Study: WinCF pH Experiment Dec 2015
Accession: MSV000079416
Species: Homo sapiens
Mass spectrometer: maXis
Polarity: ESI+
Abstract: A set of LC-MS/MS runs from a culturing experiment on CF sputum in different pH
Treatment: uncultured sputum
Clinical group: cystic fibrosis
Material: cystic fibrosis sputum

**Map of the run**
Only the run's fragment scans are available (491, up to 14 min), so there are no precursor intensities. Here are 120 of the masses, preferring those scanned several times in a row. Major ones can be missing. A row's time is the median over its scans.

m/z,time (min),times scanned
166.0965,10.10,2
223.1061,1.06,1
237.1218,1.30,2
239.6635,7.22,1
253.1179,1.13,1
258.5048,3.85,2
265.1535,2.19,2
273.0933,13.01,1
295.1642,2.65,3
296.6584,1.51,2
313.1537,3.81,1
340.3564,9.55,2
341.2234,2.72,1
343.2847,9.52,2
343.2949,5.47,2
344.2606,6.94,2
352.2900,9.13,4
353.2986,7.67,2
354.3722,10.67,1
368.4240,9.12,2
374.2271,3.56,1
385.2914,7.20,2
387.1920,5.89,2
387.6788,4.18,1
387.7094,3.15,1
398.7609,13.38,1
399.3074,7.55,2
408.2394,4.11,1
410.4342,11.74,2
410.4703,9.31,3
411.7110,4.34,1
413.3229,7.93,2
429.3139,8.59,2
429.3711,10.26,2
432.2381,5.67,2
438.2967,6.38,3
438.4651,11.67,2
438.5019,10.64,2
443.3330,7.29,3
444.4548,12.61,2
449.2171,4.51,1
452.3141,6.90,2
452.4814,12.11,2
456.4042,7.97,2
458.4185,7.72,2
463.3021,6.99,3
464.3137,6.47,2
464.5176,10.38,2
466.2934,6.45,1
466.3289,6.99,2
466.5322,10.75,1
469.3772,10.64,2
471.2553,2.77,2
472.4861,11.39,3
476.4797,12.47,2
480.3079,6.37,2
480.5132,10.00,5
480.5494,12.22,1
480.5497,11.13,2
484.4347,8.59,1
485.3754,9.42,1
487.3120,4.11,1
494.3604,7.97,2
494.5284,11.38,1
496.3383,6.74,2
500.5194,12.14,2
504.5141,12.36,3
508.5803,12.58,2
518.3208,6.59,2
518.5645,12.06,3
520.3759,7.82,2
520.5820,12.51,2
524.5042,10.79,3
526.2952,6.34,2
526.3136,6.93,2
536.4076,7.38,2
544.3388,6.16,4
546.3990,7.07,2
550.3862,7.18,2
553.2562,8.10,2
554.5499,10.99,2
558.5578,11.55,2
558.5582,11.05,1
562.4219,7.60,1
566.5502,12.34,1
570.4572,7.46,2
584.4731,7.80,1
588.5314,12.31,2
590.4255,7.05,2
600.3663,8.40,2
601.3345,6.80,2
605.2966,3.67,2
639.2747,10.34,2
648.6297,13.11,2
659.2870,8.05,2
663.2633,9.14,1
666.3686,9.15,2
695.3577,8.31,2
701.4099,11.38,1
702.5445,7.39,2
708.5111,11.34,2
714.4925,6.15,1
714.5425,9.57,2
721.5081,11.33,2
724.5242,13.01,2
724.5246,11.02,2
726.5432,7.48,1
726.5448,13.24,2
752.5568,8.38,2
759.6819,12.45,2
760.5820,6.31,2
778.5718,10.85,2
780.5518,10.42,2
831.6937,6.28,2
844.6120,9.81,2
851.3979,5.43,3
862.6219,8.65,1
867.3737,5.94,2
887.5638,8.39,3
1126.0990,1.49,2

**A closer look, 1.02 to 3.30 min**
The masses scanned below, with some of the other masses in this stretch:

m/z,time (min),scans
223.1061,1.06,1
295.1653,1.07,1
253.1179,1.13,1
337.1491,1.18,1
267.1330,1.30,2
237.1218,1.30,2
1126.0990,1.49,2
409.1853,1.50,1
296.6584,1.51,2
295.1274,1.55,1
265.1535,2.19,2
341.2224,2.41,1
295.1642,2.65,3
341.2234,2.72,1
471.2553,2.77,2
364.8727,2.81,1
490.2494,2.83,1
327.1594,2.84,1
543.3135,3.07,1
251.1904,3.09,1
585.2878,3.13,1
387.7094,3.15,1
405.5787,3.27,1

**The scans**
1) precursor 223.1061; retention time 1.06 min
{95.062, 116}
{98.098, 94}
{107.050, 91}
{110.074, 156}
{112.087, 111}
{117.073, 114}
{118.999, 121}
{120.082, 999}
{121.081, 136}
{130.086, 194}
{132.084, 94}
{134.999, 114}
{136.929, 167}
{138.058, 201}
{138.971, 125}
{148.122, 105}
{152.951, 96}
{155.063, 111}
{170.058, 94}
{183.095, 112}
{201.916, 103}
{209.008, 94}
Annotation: C11H15N2O3+; most likely C11H14N2O3 as [M+H]+. No structure assigned. Much of the strong signal is not assigned to this ion.

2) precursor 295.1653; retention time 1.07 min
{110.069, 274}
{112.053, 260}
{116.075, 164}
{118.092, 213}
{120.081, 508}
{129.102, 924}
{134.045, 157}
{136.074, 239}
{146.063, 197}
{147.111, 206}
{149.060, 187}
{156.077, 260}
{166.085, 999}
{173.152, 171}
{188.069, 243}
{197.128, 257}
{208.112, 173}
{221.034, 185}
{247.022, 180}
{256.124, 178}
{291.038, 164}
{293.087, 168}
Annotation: Tentative composition C15H23N2O4+. The call may need more than this one scan.

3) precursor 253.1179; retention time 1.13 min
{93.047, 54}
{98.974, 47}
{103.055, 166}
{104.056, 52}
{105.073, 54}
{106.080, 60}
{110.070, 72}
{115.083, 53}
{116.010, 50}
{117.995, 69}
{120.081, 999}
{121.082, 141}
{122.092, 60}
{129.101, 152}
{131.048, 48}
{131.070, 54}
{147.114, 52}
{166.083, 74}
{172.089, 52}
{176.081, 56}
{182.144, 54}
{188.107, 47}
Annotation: Tentative composition C12H17N2O4+.
Fragment ions: 131.070 = C6H11O3+ (C6H6N2O lost); 131.048 = C9H7O+ (C3H10N2O3 lost); 129.101 = C6H13N2O+ (C6H4O3 lost); 120.081 = C8H10N+ (C4H7NO4 lost); 103.055 = C8H7+ (C4H10N2O4 lost)

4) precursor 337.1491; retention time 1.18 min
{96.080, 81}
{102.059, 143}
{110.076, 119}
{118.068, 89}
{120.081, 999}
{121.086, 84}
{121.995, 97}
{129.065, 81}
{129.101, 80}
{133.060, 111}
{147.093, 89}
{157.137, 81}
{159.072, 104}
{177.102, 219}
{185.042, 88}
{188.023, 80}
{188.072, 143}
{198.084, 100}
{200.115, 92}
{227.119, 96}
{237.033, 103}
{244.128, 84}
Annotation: Small ions: 120.081 C8H10N+, 96.080 C6H10N+. Formula: undetermined. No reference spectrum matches.

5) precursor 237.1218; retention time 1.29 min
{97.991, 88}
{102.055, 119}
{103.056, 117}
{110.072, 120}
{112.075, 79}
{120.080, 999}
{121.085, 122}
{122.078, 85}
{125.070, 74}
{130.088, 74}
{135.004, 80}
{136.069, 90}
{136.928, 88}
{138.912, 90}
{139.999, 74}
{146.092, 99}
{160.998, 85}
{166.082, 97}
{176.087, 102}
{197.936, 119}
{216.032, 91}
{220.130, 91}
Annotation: C12H17N2O3+; most likely C12H16N2O3 as [M+H]+. No structure assigned. Likely class: Carboxylic acids and derivatives.
Fragment ions: 125.070 = C6H9N2O+ (C6H8O2 lost); 120.080 = C8H10N+ (C4H7NO3 lost); 112.075 = C6H10NO+ (C6H7NO2 lost); 102.055 = C4H8NO2+ (C8H9NO lost)
Structure candidates for C12H16N2O3 [M+H]+, most likely first: beta-Ala-Phe, NCCC(=O)NC(Cc1ccccc1)C(=O)O 0.18; Ala-phe, CC(N)C(=O)NC(Cc1ccccc1)C(=O)O 0.05; 2-(ethylcarbamoylamino)-3-phenylpropanoic acid, CCNC(=O)NC(Cc1ccccc1)C(=O)O 0.03; something else 0.74

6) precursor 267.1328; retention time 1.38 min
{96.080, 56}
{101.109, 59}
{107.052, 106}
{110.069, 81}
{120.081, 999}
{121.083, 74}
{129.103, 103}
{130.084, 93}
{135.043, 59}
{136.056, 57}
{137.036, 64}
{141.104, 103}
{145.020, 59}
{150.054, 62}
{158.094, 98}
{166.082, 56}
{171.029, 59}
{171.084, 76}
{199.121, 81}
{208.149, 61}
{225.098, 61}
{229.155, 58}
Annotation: Tentative composition C13H19N2O4+. Likely class: Carboxylic acids and derivatives.
Fragment ions: 150.054 = C8H8NO2+ (C5H11NO2 lost); 135.043 = C8H7O2+ (C5H12N2O2 lost); 129.103 = C6H13N2O+ (C7H6O3 lost); 120.081 = C8H10N+ (C5H9NO4 lost); 96.080 = C6H10N+ (C7H9NO4 lost)

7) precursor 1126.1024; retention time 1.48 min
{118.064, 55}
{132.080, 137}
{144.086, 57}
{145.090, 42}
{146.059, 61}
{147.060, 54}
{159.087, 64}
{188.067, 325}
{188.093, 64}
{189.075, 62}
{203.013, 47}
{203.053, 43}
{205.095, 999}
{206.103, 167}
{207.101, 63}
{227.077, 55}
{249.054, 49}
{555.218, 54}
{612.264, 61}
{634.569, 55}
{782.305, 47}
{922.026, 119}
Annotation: Small ions: 132.080 C9H10N+, 118.064 C8H8N+. Formula: undetermined. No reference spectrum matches.

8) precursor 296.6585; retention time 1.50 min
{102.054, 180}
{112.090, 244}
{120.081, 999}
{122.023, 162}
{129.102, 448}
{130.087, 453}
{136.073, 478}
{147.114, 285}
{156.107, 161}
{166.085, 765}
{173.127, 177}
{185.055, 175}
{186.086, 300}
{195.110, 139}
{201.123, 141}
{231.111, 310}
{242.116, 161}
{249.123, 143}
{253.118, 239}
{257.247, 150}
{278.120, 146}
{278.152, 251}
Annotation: Formula: undetermined. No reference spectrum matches.

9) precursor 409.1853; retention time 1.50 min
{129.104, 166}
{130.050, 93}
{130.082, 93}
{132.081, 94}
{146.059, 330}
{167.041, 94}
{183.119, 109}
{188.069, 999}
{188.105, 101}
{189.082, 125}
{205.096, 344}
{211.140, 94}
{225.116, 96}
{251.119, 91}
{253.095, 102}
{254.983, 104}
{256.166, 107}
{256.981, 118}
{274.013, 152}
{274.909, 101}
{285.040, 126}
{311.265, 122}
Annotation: C22H25N4O4+; most likely C22H24N4O4 as [M+H]+. No structure assigned.
Fragment ions: 253.095 = C15H13N2O2+ (C7H12N2O2 lost); 205.096 = C11H13N2O2+; 188.069 = C11H10NO2+; 146.059 = C9H8NO+; 132.081 = C9H10N+; 130.050 = C5H8NO3+

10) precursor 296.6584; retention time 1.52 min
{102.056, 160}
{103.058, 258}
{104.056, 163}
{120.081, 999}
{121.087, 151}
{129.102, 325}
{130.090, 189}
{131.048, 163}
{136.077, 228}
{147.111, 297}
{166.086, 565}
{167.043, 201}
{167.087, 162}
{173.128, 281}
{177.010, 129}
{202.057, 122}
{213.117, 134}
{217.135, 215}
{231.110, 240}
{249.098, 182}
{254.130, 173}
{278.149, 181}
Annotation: Formula: undetermined. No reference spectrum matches.

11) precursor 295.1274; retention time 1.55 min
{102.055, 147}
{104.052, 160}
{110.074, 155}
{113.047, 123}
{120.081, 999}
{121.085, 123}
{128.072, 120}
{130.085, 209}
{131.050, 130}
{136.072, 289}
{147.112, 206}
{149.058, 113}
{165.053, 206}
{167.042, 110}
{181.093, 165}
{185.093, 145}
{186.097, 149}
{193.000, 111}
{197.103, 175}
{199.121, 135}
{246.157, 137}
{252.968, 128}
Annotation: C14H19N2O5+; most likely C14H18N2O5 as [M+H]+. No structure assigned. Likely class: Carboxylic acids and derivatives.
Fragment ions: 197.103 = C10H15NO3+•; 165.053 = C9H9O3+ (C5H10N2O2 lost); 149.058 = C9H9O2+ (C5H10N2O3 lost); 147.112 = C6H15N2O2+ (C8H4O3 lost); 130.085 = C6H12NO2+ (C8H7NO3 lost); 120.081 = C8H10N+ (C6H9NO5 lost); 102.055 = C4H8NO2+ (C10H11NO3 lost)
Structure candidates for C14H18N2O5 [M+H]+, most likely first: Glutamylphenylalanine, NC(CCC(=O)NC(Cc1ccccc1)C(=O)O)C(=O)O 0.10; CC(=O)NC(CO)C(=O)NC(Cc1ccccc1)C(=O)O 0.05; something else 0.85

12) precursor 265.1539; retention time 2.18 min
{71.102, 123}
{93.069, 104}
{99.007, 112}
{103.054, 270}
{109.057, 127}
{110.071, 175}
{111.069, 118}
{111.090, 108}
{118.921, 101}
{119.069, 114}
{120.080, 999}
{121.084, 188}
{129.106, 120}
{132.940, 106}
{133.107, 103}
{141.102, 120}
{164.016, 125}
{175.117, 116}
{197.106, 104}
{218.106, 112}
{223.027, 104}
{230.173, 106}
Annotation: C14H21N2O3+; most likely C14H20N2O3 as [M+H]+. No structure assigned.
Fragment ions: 218.106 = C12H14N2O2+•; 197.106 = C13H13N2+; 141.102 = C7H13N2O+ (C7H8O2 lost); 120.080 = C8H10N+ (C6H11NO3 lost); 119.069 = C5H11O3+ (C9H10N2 lost); 103.054 = C8H7+ (C6H14N2O3 lost); 99.007 = C4H3O3+ (C10H18N2 lost); 93.069 = C7H9+ (C7H12N2O3 lost)

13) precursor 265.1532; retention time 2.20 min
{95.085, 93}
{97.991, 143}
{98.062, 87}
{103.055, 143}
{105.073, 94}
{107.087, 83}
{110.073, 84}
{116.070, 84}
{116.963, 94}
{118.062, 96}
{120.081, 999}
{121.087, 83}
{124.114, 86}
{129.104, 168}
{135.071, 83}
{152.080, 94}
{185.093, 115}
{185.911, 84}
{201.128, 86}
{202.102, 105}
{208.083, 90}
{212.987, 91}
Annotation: C14H21N2O3+; most likely C14H20N2O3 as [M+H]+. No structure assigned.
Fragment ions: 120.081 = C8H10N+ (C6H11NO3 lost); 116.070 = C5H10NO2+ (C9H11NO lost); 95.085 = C7H11+ (C7H10N2O3 lost)

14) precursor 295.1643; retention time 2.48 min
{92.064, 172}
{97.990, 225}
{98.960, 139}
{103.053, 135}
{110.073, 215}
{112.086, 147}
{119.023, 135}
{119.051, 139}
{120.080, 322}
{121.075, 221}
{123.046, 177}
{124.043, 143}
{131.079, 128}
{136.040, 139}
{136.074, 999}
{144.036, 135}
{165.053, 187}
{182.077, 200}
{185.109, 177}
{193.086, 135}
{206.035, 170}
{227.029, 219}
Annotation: C15H23N2O4+; most likely C15H22N2O4 as [M+H]+. No structure assigned. Much of the strong signal is not assigned to this ion.

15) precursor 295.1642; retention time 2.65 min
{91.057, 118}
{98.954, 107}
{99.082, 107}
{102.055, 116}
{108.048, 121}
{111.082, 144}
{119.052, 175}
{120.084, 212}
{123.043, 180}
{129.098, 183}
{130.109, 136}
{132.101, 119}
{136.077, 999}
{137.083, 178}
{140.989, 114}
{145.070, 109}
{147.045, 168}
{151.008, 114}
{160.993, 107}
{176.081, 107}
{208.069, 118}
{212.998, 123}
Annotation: C15H23N2O4+; most likely C15H22N2O4 as [M+H]+. No structure assigned.

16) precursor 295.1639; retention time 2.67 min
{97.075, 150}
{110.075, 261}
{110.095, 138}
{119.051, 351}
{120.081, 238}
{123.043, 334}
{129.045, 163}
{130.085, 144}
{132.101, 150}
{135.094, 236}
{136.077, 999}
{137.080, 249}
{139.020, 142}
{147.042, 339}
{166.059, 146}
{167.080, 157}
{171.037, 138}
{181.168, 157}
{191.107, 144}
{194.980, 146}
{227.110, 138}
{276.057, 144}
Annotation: Tentative composition C15H23N2O4+.

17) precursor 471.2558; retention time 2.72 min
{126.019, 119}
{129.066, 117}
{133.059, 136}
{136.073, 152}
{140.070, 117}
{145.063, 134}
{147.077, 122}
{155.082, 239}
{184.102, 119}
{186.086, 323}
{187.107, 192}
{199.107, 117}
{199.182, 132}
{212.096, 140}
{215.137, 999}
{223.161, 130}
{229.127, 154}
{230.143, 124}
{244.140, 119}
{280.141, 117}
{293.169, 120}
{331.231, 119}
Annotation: Small ions: 126.019 C5H4NO3+. Formula: undetermined. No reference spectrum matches.

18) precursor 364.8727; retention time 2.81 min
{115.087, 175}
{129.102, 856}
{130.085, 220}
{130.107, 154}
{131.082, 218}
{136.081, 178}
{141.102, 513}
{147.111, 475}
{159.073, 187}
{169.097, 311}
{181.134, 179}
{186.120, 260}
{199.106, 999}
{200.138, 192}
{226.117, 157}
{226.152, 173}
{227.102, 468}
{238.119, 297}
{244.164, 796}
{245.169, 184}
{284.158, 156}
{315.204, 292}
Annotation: Small ions: 141.102 C7H13N2O+, 115.087 C5H11N2O+. Formula: undetermined. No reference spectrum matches.

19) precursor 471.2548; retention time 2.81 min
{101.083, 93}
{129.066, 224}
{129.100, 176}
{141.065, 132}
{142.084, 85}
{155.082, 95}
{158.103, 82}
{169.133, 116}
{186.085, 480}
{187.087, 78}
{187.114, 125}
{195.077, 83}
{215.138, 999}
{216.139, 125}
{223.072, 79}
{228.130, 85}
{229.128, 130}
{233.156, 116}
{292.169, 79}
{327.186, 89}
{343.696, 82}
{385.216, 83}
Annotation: Small ions: 141.065 C6H9N2O2+. Formula: undetermined. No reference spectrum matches.

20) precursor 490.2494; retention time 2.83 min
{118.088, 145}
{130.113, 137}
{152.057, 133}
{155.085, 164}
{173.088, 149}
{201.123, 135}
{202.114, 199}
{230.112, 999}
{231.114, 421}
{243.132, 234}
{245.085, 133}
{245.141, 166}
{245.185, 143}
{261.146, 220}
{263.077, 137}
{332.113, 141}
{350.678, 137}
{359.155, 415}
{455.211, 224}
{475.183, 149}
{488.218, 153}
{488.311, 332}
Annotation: Neutral losses: H2O + NH3 to 455.211. Small ions: 155.085 C12H11+. Formula: undetermined. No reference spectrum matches.

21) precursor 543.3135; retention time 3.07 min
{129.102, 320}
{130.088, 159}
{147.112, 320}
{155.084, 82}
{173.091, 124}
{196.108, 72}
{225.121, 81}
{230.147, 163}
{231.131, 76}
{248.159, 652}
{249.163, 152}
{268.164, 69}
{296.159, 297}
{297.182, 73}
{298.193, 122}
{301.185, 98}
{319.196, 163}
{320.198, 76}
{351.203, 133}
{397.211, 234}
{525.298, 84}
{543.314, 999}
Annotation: Small ions: 173.091 C7H13N2O3+, 129.102 C6H13N2O+. Formula: undetermined. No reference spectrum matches.

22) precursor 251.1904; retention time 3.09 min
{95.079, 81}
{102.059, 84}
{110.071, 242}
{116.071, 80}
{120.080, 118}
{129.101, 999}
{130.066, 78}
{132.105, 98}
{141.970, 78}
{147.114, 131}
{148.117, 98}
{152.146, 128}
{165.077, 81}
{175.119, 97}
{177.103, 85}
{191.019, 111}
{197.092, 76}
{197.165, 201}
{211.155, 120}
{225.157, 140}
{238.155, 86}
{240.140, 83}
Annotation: Formula: undetermined. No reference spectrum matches.

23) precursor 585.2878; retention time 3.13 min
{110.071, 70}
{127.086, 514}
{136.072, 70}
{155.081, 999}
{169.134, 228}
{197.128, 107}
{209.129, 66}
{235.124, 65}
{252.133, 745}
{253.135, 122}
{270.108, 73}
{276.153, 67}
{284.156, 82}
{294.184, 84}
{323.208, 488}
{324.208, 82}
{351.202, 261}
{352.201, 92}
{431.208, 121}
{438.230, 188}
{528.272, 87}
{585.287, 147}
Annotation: Tentative composition C25H41N6O10+.
Fragment ions: 585.287 = precursor; 431.208 = C13H31N6O10+ (C12H10 lost); 323.208 = C16H27N4O3+; 294.184 = C20H24NO+; 284.156 = C8H22N5O6+; 270.108 = C11H16N3O5+; 252.133 = C12H18N3O3+; 209.129 = C11H17N2O2+; 197.128 = C10H17N2O2+; 169.134 = C9H17N2O+; 155.081 = C7H11N2O2+; 127.086 = C6H11N2O+; 110.071 = C5H8N3+
Structure candidates for C25H40N6O10 [M+H]+, most likely first: CC(C)C(NC(=O)C1CCCN1C(=O)C1CCCN1C(=O)CN)C(=O)NC(CO)C(=O)NC(CCC(=O)O)C(=O)O (in silico) 0.18; something else 0.82

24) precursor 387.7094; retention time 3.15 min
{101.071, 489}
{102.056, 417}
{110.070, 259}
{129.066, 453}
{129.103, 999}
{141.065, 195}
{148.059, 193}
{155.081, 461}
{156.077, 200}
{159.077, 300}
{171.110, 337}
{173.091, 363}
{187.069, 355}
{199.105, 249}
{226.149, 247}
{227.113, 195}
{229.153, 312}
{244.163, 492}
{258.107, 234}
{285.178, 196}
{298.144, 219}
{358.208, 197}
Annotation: Small ions: 141.065 C6H9N2O2+, 129.103 C6H13N2O+, 110.070 C5H8N3+, 101.071 C4H9N2O+. Formula: undetermined. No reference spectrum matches.

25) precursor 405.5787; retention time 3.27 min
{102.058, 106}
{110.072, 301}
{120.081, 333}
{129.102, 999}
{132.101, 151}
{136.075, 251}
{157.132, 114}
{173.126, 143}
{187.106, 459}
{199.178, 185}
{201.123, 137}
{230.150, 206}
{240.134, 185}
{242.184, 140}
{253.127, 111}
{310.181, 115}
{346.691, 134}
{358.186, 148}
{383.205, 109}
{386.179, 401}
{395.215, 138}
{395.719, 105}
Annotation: Small ions: 129.102 C6H13N2O+, 120.081 C8H10N+. Formula: undetermined. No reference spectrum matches.

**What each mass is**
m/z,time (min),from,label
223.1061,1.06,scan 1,probably C11H14N2O3 [M+H]+ (the spectrum may be mixed)
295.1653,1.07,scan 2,tentatively C15H23N2O4+
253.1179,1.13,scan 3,tentatively C12H17N2O4+
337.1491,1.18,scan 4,not assigned
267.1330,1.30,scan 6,tentatively C13H19N2O4+
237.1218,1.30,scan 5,probably C12H16N2O3 [M+H]+
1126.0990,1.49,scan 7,not assigned
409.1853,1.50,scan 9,probably C22H24N4O4 [M+H]+
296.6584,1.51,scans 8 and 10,not assigned
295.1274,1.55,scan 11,probably C14H18N2O5 [M+H]+
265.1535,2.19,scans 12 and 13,probably C14H20N2O3 [M+H]+
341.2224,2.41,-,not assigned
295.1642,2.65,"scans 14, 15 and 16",probably C15H22N2O4 [M+H]+ (the spectrum may be mixed)
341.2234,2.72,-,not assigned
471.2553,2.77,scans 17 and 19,not assigned
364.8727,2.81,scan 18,not assigned
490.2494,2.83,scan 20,not assigned
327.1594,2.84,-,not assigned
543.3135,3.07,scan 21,not assigned
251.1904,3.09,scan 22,not assigned
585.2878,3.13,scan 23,tentatively C25H41N6O10+
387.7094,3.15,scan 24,not assigned
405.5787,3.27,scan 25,not assigned